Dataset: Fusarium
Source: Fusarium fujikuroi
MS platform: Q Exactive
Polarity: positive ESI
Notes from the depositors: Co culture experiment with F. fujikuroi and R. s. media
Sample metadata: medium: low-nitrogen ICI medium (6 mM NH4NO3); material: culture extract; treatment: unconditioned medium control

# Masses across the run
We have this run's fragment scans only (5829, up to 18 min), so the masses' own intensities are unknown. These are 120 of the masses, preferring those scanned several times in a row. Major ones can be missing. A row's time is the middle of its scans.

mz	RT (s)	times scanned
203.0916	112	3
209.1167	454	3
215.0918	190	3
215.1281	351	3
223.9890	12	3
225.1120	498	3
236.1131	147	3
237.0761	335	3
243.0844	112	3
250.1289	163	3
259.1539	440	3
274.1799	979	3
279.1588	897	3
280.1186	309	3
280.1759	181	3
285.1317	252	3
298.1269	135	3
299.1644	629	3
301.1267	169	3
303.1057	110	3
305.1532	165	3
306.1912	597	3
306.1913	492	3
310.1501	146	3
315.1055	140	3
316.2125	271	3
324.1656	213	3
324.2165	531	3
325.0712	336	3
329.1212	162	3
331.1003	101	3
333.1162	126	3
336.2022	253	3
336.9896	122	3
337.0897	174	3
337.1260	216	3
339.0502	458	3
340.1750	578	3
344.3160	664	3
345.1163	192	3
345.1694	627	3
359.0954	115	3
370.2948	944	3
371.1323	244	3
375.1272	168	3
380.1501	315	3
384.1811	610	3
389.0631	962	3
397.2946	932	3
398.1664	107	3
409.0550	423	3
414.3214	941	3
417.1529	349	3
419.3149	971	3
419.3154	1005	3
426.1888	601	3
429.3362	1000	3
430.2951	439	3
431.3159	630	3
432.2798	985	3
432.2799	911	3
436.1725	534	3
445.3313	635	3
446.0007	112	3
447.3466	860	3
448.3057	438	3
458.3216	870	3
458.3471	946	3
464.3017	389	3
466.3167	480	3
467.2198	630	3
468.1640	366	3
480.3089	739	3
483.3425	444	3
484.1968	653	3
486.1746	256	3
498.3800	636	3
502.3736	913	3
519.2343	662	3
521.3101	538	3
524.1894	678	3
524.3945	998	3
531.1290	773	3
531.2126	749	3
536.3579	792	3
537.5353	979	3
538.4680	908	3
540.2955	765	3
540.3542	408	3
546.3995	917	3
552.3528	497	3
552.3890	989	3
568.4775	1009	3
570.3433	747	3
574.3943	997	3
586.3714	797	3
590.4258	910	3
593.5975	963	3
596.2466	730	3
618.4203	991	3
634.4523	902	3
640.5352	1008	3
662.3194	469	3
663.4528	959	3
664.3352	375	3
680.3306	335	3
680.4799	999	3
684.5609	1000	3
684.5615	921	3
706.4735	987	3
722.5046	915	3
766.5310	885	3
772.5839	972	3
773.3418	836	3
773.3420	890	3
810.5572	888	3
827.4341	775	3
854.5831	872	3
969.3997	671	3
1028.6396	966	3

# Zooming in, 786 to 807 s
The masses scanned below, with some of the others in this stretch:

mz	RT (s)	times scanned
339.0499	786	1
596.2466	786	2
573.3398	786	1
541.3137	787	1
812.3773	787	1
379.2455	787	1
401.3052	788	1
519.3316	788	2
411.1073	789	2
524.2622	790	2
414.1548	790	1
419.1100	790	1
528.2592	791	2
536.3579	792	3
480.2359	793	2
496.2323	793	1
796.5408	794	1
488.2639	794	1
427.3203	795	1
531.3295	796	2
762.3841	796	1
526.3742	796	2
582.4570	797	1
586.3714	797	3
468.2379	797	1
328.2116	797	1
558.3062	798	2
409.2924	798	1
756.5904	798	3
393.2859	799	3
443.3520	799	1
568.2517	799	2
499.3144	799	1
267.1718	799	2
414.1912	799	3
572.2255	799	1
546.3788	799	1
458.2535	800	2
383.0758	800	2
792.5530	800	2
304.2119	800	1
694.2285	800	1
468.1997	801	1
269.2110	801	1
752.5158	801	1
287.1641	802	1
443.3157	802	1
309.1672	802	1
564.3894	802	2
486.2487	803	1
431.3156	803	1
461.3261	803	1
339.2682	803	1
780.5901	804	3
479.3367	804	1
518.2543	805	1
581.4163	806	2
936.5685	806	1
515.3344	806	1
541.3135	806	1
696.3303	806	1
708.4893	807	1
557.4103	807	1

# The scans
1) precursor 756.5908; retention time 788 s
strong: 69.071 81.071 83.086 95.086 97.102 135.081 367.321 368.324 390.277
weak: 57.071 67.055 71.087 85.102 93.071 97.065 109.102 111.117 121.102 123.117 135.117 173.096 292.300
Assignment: Likely formula C43H82NO7P ([M+H]+, ion C43H83NO7P+).
Annotated peaks:
- 390.277 C20H41NO4P+
- 367.321 C23H43O3+
- 292.300 C20H38N+
- 173.096 C12H13O+
- 135.117 C10H15+
- 135.081 C9H11O+
- 123.117 C9H15+
- 121.102 C9H13+
- 111.117 C8H15+
- 109.102 C8H13+
- 97.102 C7H13+
- 97.065 C6H9O+
- 95.086 C7H11+
- 93.071 C7H9+
- 85.102 C6H13+
- 83.086 C6H11+
- 81.071 C6H9+
- 71.087 C5H11+
- 69.071 C5H9+
- 67.055 C5H7+
- 57.071 C4H9+

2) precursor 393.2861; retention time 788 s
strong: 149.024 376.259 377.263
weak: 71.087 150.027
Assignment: Tentative composition C21H37N4O3+.
Annotated peaks:
- 376.259 C21H34N3O3+ (loss of NH3)
- 149.024 C8H5O3+
- 71.087 C5H11+
Structure candidates for C21H33N3O3 [M+NH4]+, most likely first:
- CC(C)(C)C(=O)Nc1cc(NC(=O)C(C)(C)C)cc(NC(=O)C(C)(C)C)c1: 0.25
- not listed: 0.75

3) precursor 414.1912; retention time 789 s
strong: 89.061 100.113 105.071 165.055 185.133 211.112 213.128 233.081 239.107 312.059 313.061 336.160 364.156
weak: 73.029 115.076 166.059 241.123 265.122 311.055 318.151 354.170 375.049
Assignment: Likely formula C23H27NO6 ([M+H]+, ion C23H28NO6+).
Annotated peaks:
- 364.156 C22H22NO4+
- 354.170 C21H24NO4+ (loss of C2H4O2)
- 336.160 C21H22NO3+ (loss of C2H6O3)
- 318.151 C21H20NO2+
- 265.122 C18H17O2+ (loss of C5H11NO4)
- 241.123 C16H17O2+ (loss of C7H11NO4)
- 239.107 C16H15O2+ (loss of C7H13NO4)
- 233.081 C13H13O4+ (loss of C10H15NO2)
- 213.128 C15H17O+
- 211.112 C15H15O+
- 185.133 C14H17+
- 165.055 C9H9O3+
- 115.076 C6H11O2+
- 105.071 C8H9+
- 100.113 C6H14N+
- 73.029 C3H5O2+

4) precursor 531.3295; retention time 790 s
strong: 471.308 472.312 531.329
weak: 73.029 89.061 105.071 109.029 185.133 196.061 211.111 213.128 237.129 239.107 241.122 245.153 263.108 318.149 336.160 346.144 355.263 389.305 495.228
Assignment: Likely formula C29H48O7 ([M+Na]+, ion C29H48NaO7+).
Annotated peaks:
- 531.329 C29H48NaO7+ (precursor)
- 471.308 C27H44NaO5+ (loss of C2H4O2)
- 263.108 C18H15O2+
- 245.153 C16H21O2+
- 241.122 C16H17O2+
- 239.107 C16H15O2+
- 237.129 C17H17O+
- 213.128 C15H17O+
- 211.111 C15H15O+
- 185.133 C14H17+
- 109.029 C6H5O2+
- 105.071 C8H9+
- 73.029 C3H5O2+

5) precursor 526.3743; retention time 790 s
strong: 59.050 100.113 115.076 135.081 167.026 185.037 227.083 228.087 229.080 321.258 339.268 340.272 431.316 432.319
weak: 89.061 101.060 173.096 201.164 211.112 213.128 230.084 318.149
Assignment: Elutes with scan 4, and together they fit one molecule, C29H48O7, as [M+Na]+ there and [M+NH4]+ here. So this ion is probably C29H52NO7+.

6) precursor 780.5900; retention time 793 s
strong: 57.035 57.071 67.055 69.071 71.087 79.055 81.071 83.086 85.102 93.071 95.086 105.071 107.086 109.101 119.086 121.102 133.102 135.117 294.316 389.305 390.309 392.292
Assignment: Composition C45H83NO7P+; not identified further.
Annotated peaks:
- 392.292 C24H40O4+•
- 389.305 C25H41O3+
- 294.316 C20H40N+
- 135.117 C10H15+
- 133.102 C10H13+
- 121.102 C9H13+
- 119.086 C9H11+
- 109.101 C8H13+
- 107.086 C8H11+
- 105.071 C8H9+
- 95.086 C7H11+
- 93.071 C7H9+
- 85.102 C6H13+
- 83.086 C6H11+
- 81.071 C6H9+
- 79.055 C6H7+
- 71.087 C5H11+
- 69.071 C5H9+
- 67.055 C5H7+
- 57.071 C4H9+
- 57.035 C3H5O+

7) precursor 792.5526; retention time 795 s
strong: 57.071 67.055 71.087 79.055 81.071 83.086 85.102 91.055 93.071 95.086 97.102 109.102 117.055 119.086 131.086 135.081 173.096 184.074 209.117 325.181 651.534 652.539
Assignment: Composition C45H79NO8P+; not identified further. Class: Glycerophospholipids.
Annotated peaks:
- 325.181 C21H25O3+
- 209.117 C12H17O3+
- 184.074 C5H15NO4P+
- 173.096 C12H13O+
- 135.081 C9H11O+
- 131.086 C10H11+
- 119.086 C9H11+
- 117.055 C5H9O3+
- 109.102 C8H13+
- 97.102 C7H13+
- 95.086 C7H11+
- 93.071 C7H9+
- 91.055 C7H7+
- 85.102 C6H13+
- 83.086 C6H11+
- 81.071 C6H9+
- 79.055 C6H7+
- 71.087 C5H11+
- 67.055 C5H7+
- 57.071 C4H9+

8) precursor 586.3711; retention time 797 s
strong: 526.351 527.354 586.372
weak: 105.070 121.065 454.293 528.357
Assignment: Tentative composition C32H53NNaO7+.
Annotated peaks:
- 586.372 C32H53NNaO7+ (precursor)
- 526.351 C30H49NNaO5+ (loss of C2H4O2)
- 454.293 C26H41NNaO4+ (loss of C6H12O3)
- 121.065 C8H9O+
- 105.070 C8H9+

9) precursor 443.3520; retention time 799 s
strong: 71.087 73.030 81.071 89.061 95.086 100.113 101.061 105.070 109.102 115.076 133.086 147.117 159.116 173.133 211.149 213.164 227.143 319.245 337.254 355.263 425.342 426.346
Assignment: [M+H-2H2O]+ of C29H50O5; a weak lead is CC(C)C(C)OC(=O)CCC(C)C1CCC2C3C(O)CC4CC(O)CCC4(C)C3CC(O)C12C or something close to it.
Annotated peaks:
- 425.342 C29H45O2+ (loss of H2O)
- 355.263 C24H35O2+ (loss of C5H12O)
- 227.143 C16H19O+
- 213.164 C16H21+
- 211.149 C16H19+
- 173.133 C13H17+
- 147.117 C11H15+
- 115.076 C6H11O2+
- 109.102 C8H13+
- 105.070 C8H9+
- 101.061 C5H9O2+
- 95.086 C7H11+
- 81.071 C6H9+
- 73.030 C3H5O2+
- 71.087 C5H11+
Structure candidates for C29H50O5 [M+H-2H2O]+, most likely first:
- CC(C)C(C)OC(=O)CCC(C)C1CCC2C3C(O)CC4CC(O)CCC4(C)C3CC(O)C12C: 0.23
- CCCCCOC(=O)CCC(C)C1CCC2C3C(O)CC4CC(O)CCC4(C)C3CC(O)C12C: 0.16
- not listed: 0.61

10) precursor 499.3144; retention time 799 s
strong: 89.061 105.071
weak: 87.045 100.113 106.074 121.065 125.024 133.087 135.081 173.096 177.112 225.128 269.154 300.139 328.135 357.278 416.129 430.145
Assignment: By mass alone: 133.087 C6H13O3+, 121.065 C8H9O+, 105.071 C8H9+, 89.061 C4H9O2+, 87.045 C4H7O2+. Commonly read as 89.061 (polyethylene glycol unit), though other structures fit. Formula candidates: C22H48N2O8P+, score 0.09.

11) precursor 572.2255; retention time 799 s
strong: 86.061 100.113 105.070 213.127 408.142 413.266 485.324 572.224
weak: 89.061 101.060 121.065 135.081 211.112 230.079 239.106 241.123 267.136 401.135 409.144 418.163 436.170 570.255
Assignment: By mass alone: 121.065 C8H9O+, 105.070 C8H9+, 101.060 C5H9O2+, 100.113 C6H14N+, 89.061 C4H9O2+, 86.061 C4H8NO+.

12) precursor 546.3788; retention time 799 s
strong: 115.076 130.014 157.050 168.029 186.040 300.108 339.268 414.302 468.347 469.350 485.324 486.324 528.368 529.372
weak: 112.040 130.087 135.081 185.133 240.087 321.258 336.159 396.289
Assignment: Tentative composition C32H52NO6+.
Annotated peaks:
- 528.368 C32H50NO5+ (loss of H2O)
- 486.324 C29H44NO5+ (loss of C3H8O)
- 468.347 C30H46NO3+ (loss of C2H6O3)
- 414.302 C26H40NO3+ (loss of C6H12O3)
- 339.268 C24H35O+
- 336.159 C18H24O6+•
- 321.258 C24H33+
- 240.087 C11H14NO5+
- 186.040 C7H8NO5+
- 185.133 C14H17+
- 168.029 C7H6NO4+
- 157.050 C7H9O4+
- 135.081 C9H11O+
- 130.087 C6H12NO2+
- 130.014 C4H4NO4+
- 115.076 C6H11O2+
- 112.040 C5H6NO2+

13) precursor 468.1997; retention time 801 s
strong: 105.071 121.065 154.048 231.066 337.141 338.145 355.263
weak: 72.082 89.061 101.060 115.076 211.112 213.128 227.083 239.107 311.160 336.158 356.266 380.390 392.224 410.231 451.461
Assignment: Likely formula C24H31NO7 ([M+Na]+, ion C24H31NNaO7+).
Annotated peaks:
- 337.141 C19H22NaO4+ (loss of C5H9NO3)
- 336.158 C19H23NNaO3+ (loss of C5H8O4)
- 239.107 C16H15O2+
- 231.066 C13H11O4+
- 213.128 C15H17O+
- 211.112 C15H15O+
- 154.048 C5H9NNaO3+
- 121.065 C8H9O+
- 115.076 C6H11O2+
- 105.071 C8H9+
- 101.060 C5H9O2+
- 72.082 C4H10N+

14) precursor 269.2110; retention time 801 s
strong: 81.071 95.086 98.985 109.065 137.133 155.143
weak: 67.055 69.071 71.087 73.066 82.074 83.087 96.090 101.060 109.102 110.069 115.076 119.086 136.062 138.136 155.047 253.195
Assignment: Composition C16H29O3+; not identified further.
Annotated peaks:
- 155.143 C10H19O+ (loss of C6H10O2)
- 137.133 C10H17+ (loss of C6H12O3)
- 119.086 C9H11+
- 115.076 C6H11O2+ (loss of C10H18O)
- 109.102 C8H13+ (loss of C8H16O3)
- 109.065 C7H9O+ (loss of C9H20O2)
- 101.060 C5H9O2+ (loss of C11H20O)
- 95.086 C7H11+ (loss of C9H18O3)
- 83.087 C6H11+ (loss of C10H18O3)
- 81.071 C6H9+ (loss of C10H20O3)
- 71.087 C5H11+ (loss of C11H18O3)
- 69.071 C5H9+
- 67.055 C5H7+

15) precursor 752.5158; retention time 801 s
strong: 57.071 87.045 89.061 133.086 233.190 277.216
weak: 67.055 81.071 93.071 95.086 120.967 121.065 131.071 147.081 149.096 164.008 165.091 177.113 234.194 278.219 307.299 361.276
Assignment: [M+NH4]+ of C38H70O13, probably CC(C)(C)CC(C)(C)c1ccc(OCCOCCOCCOCCOCCOCCOCCOCCOCCOCCOCCOCCO)cc1.
Annotated peaks:
- 361.276 C23H37O3+
- 307.299 C21H39O+
- 277.216 C18H29O2+ (piece *CCOCCOc1ccc(C(C)(C)CC(C)(C)C)cc1)
- 233.190 C16H25O+ (piece *CCOc1ccc(C(C)(C)CC(C)(C)C)cc1)
- 177.113 C8H17O4+ (piece *CCOCCOCCOCCO)
- 165.091 C10H13O2+
- 149.096 C10H13O+
- 147.081 C10H11O+
- 133.086 C6H13O3+ (piece *CCOCCOCCO)
- 131.071 C6H11O3+
- 121.065 C8H9O+
- 95.086 C7H11+
- 93.071 C7H9+
- 89.061 C4H9O2+ (piece *CCOCCO)
- 87.045 C4H7O2+
- 81.071 C6H9+
- 67.055 C5H7+
- 57.071 C4H9+ (piece *C(C)(C)C)
Structure candidates for C38H70O13 [M+NH4]+, most likely first:
- CC(C)(C)CC(C)(C)c1ccc(OCCOCCOCCOCCOCCOCCOCCOCCOCCOCCOCCOCCO)cc1: 0.73
- CCCCCCCCc1ccc(OCCOCCOCCOCCOCCOCCOCCOCCOCCOCCOCCOCCO)cc1: 0.04
- not listed: 0.23

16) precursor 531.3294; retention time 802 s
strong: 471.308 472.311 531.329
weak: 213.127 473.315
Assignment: Likely formula C29H48O7 ([M+Na]+, ion C29H48NaO7+).
Annotated peaks:
- 531.329 C29H48NaO7+ (precursor)
- 471.308 C27H44NaO5+ (loss of C2H4O2)
- 213.127 C15H17O+

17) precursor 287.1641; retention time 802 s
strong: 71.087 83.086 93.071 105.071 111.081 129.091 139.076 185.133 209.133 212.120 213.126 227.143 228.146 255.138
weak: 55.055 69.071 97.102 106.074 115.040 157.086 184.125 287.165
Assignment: Likely formula C18H22O3 ([M+H]+, ion C18H23O3+).
Annotated peaks:
- 287.165 C18H23O3+ (precursor)
- 255.138 C17H19O2+ (loss of CH4O)
- 227.143 C16H19O+ (loss of C2H4O2)
- 212.120 C15H16O+•
- 209.133 C16H17+ (loss of C2H6O3)
- 185.133 C14H17+ (loss of C4H6O3)
- 184.125 C14H16+•
- 157.086 C8H13O3+ (loss of C10H10)
- 139.076 C8H11O2+ (loss of C10H12O)
- 129.091 C7H13O2+ (loss of C11H10O)
- 115.040 C5H7O3+ (loss of C13H16)
- 111.081 C7H11O+ (loss of C11H12O2)
- 105.071 C8H9+ (loss of C10H14O3)
- 97.102 C7H13+ (loss of C11H10O3)
- 93.071 C7H9+ (loss of C11H14O3)
- 83.086 C6H11+
- 71.087 C5H11+
- 69.071 C5H9+
- 55.055 C4H7+

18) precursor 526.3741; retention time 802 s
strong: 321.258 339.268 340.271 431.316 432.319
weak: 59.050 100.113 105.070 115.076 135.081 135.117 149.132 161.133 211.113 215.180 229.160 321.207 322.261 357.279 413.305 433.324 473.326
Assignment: This mass peaks at the same time as that of scan 4, and the two masses fit one molecule, C29H48O7, as [M+Na]+ there and [M+NH4]+ here. That would make the ion C29H52NO7+.

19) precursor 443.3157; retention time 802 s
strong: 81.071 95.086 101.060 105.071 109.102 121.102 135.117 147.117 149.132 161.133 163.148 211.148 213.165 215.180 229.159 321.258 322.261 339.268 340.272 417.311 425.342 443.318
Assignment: [M+H-2H2O]+ of C28H46O6; a weak lead is CCOC(=O)COC(=O)CCC(C)C1CCC2C3CCC4CC(O)CCC4(C)C3CC(O)C12C or something close to it. Class: Steroids and steroid derivatives.
Annotated peaks:
- 443.318 C28H43O4+ (precursor)
- 339.268 C24H35O+ (loss of C4H8O3)
- 321.258 C24H33+ (loss of C4H10O4)
- 229.159 C16H21O+
- 215.180 C16H23+
- 213.165 C16H21+
- 211.148 C16H19+
- 163.148 C12H19+
- 161.133 C12H17+
- 149.132 C11H17+
- 147.117 C11H15+
- 135.117 C10H15+
- 121.102 C9H13+
- 109.102 C8H13+
- 105.071 C8H9+
- 101.060 C5H9O2+
- 95.086 C7H11+
- 81.071 C6H9+
Structure candidates for C28H46O6 [M+H-2H2O]+, most likely first:
- CCOC(=O)COC(=O)CCC(C)C1CCC2C3CCC4CC(O)CCC4(C)C3CC(O)C12C: 0.29
- not listed: 0.71

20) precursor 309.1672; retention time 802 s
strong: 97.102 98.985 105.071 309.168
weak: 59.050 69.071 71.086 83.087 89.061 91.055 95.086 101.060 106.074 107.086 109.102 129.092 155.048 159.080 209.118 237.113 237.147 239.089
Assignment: Tentative composition C15H26NaO5+. This ion alone may not settle the call.
Annotated peaks:
- 309.168 C15H26NaO5+ (precursor)
- 239.089 C10H16NaO5+ (loss of C5H10)
- 237.147 C12H22NaO3+ (loss of C3H4O2)
- 159.080 C11H11O+
- 129.092 C7H13O2+ (loss of C8H13NaO3)
- 109.102 C8H13+
- 107.086 C8H11+
- 105.071 C8H9+
- 101.060 C5H9O2+
- 97.102 C7H13+
- 95.086 C7H11+
- 91.055 C7H7+
- 89.061 C4H9O2+
- 83.087 C6H11+
- 71.086 C5H11+
- 69.071 C5H9+

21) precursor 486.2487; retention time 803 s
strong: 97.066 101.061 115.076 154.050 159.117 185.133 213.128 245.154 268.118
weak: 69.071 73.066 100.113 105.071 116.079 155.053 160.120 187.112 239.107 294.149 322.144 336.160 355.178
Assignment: Likely formula C27H35NO7 ([M+H]+, ion C27H36NO7+).
Annotated peaks:
- 336.160 C21H22NO3+ (loss of C6H14O4)
- 322.144 C20H20NO3+ (loss of C7H16O4)
- 294.149 C19H20NO2+ (loss of C8H16O5)
- 268.118 C13H18NO5+
- 245.154 C16H21O2+
- 239.107 C16H15O2+
- 213.128 C15H17O+
- 187.112 C13H15O+
- 185.133 C14H17+
- 159.117 C12H15+
- 154.050 C7H8NO3+
- 115.076 C6H11O2+
- 105.071 C8H9+
- 101.061 C5H9O2+
- 100.113 C6H14N+
- 97.066 C6H9O+
- 73.066 C4H9O+
- 69.071 C5H9+

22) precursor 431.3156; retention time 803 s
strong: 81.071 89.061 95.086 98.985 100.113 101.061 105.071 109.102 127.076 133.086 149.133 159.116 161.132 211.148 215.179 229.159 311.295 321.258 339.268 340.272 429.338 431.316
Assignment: Tentative composition C27H43O4+.
Annotated peaks:
- 431.316 C27H43O4+ (precursor)
- 339.268 C24H35O+ (loss of C3H8O3)
- 321.258 C24H33+
- 311.295 C20H39O2+ (loss of C7H4O2)
- 229.159 C16H21O+
- 215.179 C16H23+
- 211.148 C16H19+
- 161.132 C12H17+
- 159.116 C12H15+
- 149.133 C11H17+
- 127.076 C7H11O2+
- 109.102 C8H13+
- 105.071 C8H9+
- 101.061 C5H9O2+
- 95.086 C7H11+
- 81.071 C6H9+

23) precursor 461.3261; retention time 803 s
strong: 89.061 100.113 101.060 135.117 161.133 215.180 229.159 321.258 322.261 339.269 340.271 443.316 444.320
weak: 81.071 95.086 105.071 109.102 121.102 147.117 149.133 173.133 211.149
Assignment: Appears at about the same time as scan 19, and the two masses fit one molecule, C28H46O6, as [M+H-2H2O]+ there and [M+H-H2O]+ here. [M+H-H2O]+ of C28H46O6; a weak lead is CCOC(=O)COC(=O)CCC(C)C1CCC2C3CCC4CC(O)CCC4(C)C3CC(O)C12C or something close to it.
Annotated peaks:
- 443.316 C28H43O4+ (loss of H2O)
- 339.269 C24H35O+ (loss of C4H10O4)
- 229.159 C16H21O+
- 215.180 C16H23+
- 211.149 C16H19+
- 173.133 C13H17+
- 161.133 C12H17+
- 149.133 C11H17+
- 147.117 C11H15+
- 135.117 C10H15+
- 121.102 C9H13+
- 109.102 C8H13+
- 105.071 C8H9+
- 101.060 C5H9O2+
- 95.086 C7H11+
- 81.071 C6H9+
Structure candidates for C28H46O6 [M+H-H2O]+, most likely first:
- CCOC(=O)COC(=O)CCC(C)C1CCC2C3CCC4CC(O)CCC4(C)C3CC(O)C12C: 0.20
- not listed: 0.80

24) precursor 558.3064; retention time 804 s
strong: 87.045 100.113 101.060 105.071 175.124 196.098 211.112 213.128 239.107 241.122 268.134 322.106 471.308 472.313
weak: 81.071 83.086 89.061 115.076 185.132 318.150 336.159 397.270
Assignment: By mass alone: 115.076 C6H11O2+, 105.071 C8H9+, 101.060 C5H9O2+, 100.113 C6H14N+, 89.061 C4H9O2+, 87.045 C4H7O2+, 83.086 C6H11+, 81.071 C6H9+.

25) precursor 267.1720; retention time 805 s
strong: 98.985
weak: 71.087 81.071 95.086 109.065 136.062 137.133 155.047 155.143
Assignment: Likely formula C12H27O4P ([M+H]+, ion C12H28O4P+).
Annotated peaks:
- 155.047 C4H12O4P+ (loss of C8H16)
- 137.133 C10H17+
- 109.065 C7H9O+
- 98.985 H4O4P+ (loss of C12H24)
- 95.086 C7H11+
- 81.071 C6H9+

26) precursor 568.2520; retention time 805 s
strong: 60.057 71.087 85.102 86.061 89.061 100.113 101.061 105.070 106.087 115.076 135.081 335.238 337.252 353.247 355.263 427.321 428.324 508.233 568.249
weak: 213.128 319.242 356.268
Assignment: Mass differences fit C2H4O2 to 508.233. By mass alone: 135.081 C9H11O+, 115.076 C6H11O2+, 106.087 C4H12NO2+, 105.070 C8H9+, 101.061 C5H9O2+, 100.113 C6H14N+, 89.061 C4H9O2+, 86.061 C4H8NO+, 85.102 C6H13+. Commonly read as 89.061 (polyethylene glycol unit), though other structures fit.

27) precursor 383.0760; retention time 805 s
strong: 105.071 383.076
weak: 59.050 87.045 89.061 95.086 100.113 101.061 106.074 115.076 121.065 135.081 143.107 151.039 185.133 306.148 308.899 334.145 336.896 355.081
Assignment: By mass alone: 135.081 C9H11O+, 115.076 C6H11O2+, 105.071 C8H9+, 101.061 C5H9O2+, 100.113 C6H14N+, 95.086 C7H11+, 87.045 C4H7O2+.

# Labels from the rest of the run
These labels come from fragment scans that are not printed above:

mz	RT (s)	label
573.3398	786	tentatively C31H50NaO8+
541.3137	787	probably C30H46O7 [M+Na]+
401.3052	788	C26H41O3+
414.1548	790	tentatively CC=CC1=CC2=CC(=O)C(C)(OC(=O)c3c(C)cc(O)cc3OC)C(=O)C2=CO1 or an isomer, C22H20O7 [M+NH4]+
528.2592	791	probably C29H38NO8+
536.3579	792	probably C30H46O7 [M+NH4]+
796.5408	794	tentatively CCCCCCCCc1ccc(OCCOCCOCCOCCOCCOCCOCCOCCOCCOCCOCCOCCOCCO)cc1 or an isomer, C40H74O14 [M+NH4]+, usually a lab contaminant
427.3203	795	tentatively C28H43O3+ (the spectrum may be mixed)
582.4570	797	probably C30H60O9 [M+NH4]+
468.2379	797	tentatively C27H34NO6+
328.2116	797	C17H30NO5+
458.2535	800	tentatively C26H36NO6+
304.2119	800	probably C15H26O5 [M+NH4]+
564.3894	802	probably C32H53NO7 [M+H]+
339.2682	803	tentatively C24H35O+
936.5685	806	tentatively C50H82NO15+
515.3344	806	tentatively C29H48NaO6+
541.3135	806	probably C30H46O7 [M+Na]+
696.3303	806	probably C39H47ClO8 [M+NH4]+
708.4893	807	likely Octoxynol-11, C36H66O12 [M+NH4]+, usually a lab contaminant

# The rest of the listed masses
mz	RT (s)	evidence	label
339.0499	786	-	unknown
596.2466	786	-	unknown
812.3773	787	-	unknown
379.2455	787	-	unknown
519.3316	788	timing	probably [M+H]+ of the molecule that gives 536.3579 (C30H46O7)
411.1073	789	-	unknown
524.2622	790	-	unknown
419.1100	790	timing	probably [M+Na]+ of the molecule that gives 414.1548 (C22H20O7)
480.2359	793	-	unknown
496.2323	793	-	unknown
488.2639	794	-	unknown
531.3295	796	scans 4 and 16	probably C29H48O7 [M+Na]+
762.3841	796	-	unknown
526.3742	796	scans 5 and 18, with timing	probably [M+NH4]+ of the molecule that gives 531.3295 (C29H48O7)
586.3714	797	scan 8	tentatively C32H53NNaO7+
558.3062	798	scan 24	unknown
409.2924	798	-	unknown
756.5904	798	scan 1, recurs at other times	probably C43H82NO7P [M+H]+ (perhaps background, or a peak's tail)
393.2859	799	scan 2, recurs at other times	tentatively C21H37N4O3+ (perhaps background, or a peak's tail)
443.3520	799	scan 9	tentatively CC(C)C(C)OC(=O)CCC(C)C1CCC2C3C(O)CC4CC(O)CCC4(C)C3CC(O)C12C or an isomer, C29H50O5 [M+H-2H2O]+
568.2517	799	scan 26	unknown
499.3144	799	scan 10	unknown
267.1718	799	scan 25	probably C12H27O4P [M+H]+
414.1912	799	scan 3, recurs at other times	probably C23H27NO6 [M+H]+ (perhaps background, or a peak's tail)
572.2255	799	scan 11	unknown
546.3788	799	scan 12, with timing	probably [M+H-H2O]+ of the molecule that gives 564.3894 (C32H53NO7)
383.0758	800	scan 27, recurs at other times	unknown (perhaps background, or a peak's tail)
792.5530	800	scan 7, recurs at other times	C45H79NO8P+ (perhaps background, or a peak's tail)
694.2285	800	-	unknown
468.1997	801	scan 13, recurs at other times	probably C24H31NO7 [M+Na]+ (perhaps background, or a peak's tail)
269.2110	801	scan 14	C16H29O3+
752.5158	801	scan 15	likely CC(C)(C)CC(C)(C)c1ccc(OCCOCCOCCOCCOCCOCCOCCOCCOCCOCCOCCOCCO)cc1, C38H70O13 [M+NH4]+, usually a lab contaminant
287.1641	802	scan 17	probably C18H22O3 [M+H]+
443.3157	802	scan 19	tentatively CCOC(=O)COC(=O)CCC(C)C1CCC2C3CCC4CC(O)CCC4(C)C3CC(O)C12C or an isomer, C28H46O6 [M+H-2H2O]+
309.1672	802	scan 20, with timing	probably [M+Na]+ of the molecule that gives 304.2119 (C15H26O5)
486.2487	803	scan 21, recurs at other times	probably C27H35NO7 [M+H]+ (perhaps background, or a peak's tail)
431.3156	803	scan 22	tentatively C27H43O4+
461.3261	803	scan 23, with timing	probably [M+H-H2O]+ of the molecule that gives 443.3157 (C28H46O6)
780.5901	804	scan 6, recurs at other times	C45H83NO7P+ (perhaps background, or a peak's tail)
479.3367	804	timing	probably [M+H]+ of the molecule that gives 443.3157 (C28H46O6)
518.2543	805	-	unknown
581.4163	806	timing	probably [M+NH4]+ of the molecule that gives 564.3894 (C32H53NO7)
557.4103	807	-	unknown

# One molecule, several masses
- At 790 s, 2 masses probably come from one molecule, tentatively CC=CC1=CC2=CC(=O)C(C)(OC(=O)c3c(C)cc(O)cc3OC)C(=O)C2=CO1 or an isomer (C22H20O7): 414.1548 [M+NH4]+ and 419.1100 [M+Na]+.
- At 792 s, 2 masses probably come from one molecule, C30H46O7: 536.3579 [M+NH4]+ and 519.3316 [M+H]+.
- At 796 s, 2 masses probably come from one molecule, C29H48O7: 531.3295 [M+Na]+ and 526.3742 [M+NH4]+.
- At 800 s, 2 masses probably come from one molecule, C15H26O5: 304.2119 [M+NH4]+ and 309.1672 [M+Na]+.
- At 802 s, 3 masses probably come from one molecule, tentatively CCOC(=O)COC(=O)CCC(C)C1CCC2C3CCC4CC(O)CCC4(C)C3CC(O)C12C or an isomer (C28H46O6): 443.3157 [M+H-2H2O]+, 479.3367 [M+H]+ and 461.3261 [M+H-H2O]+.
- At 802 s, 3 masses probably come from one molecule, C32H53NO7: 564.3894 [M+H]+, 581.4163 [M+NH4]+ and 546.3788 [M+H-H2O]+.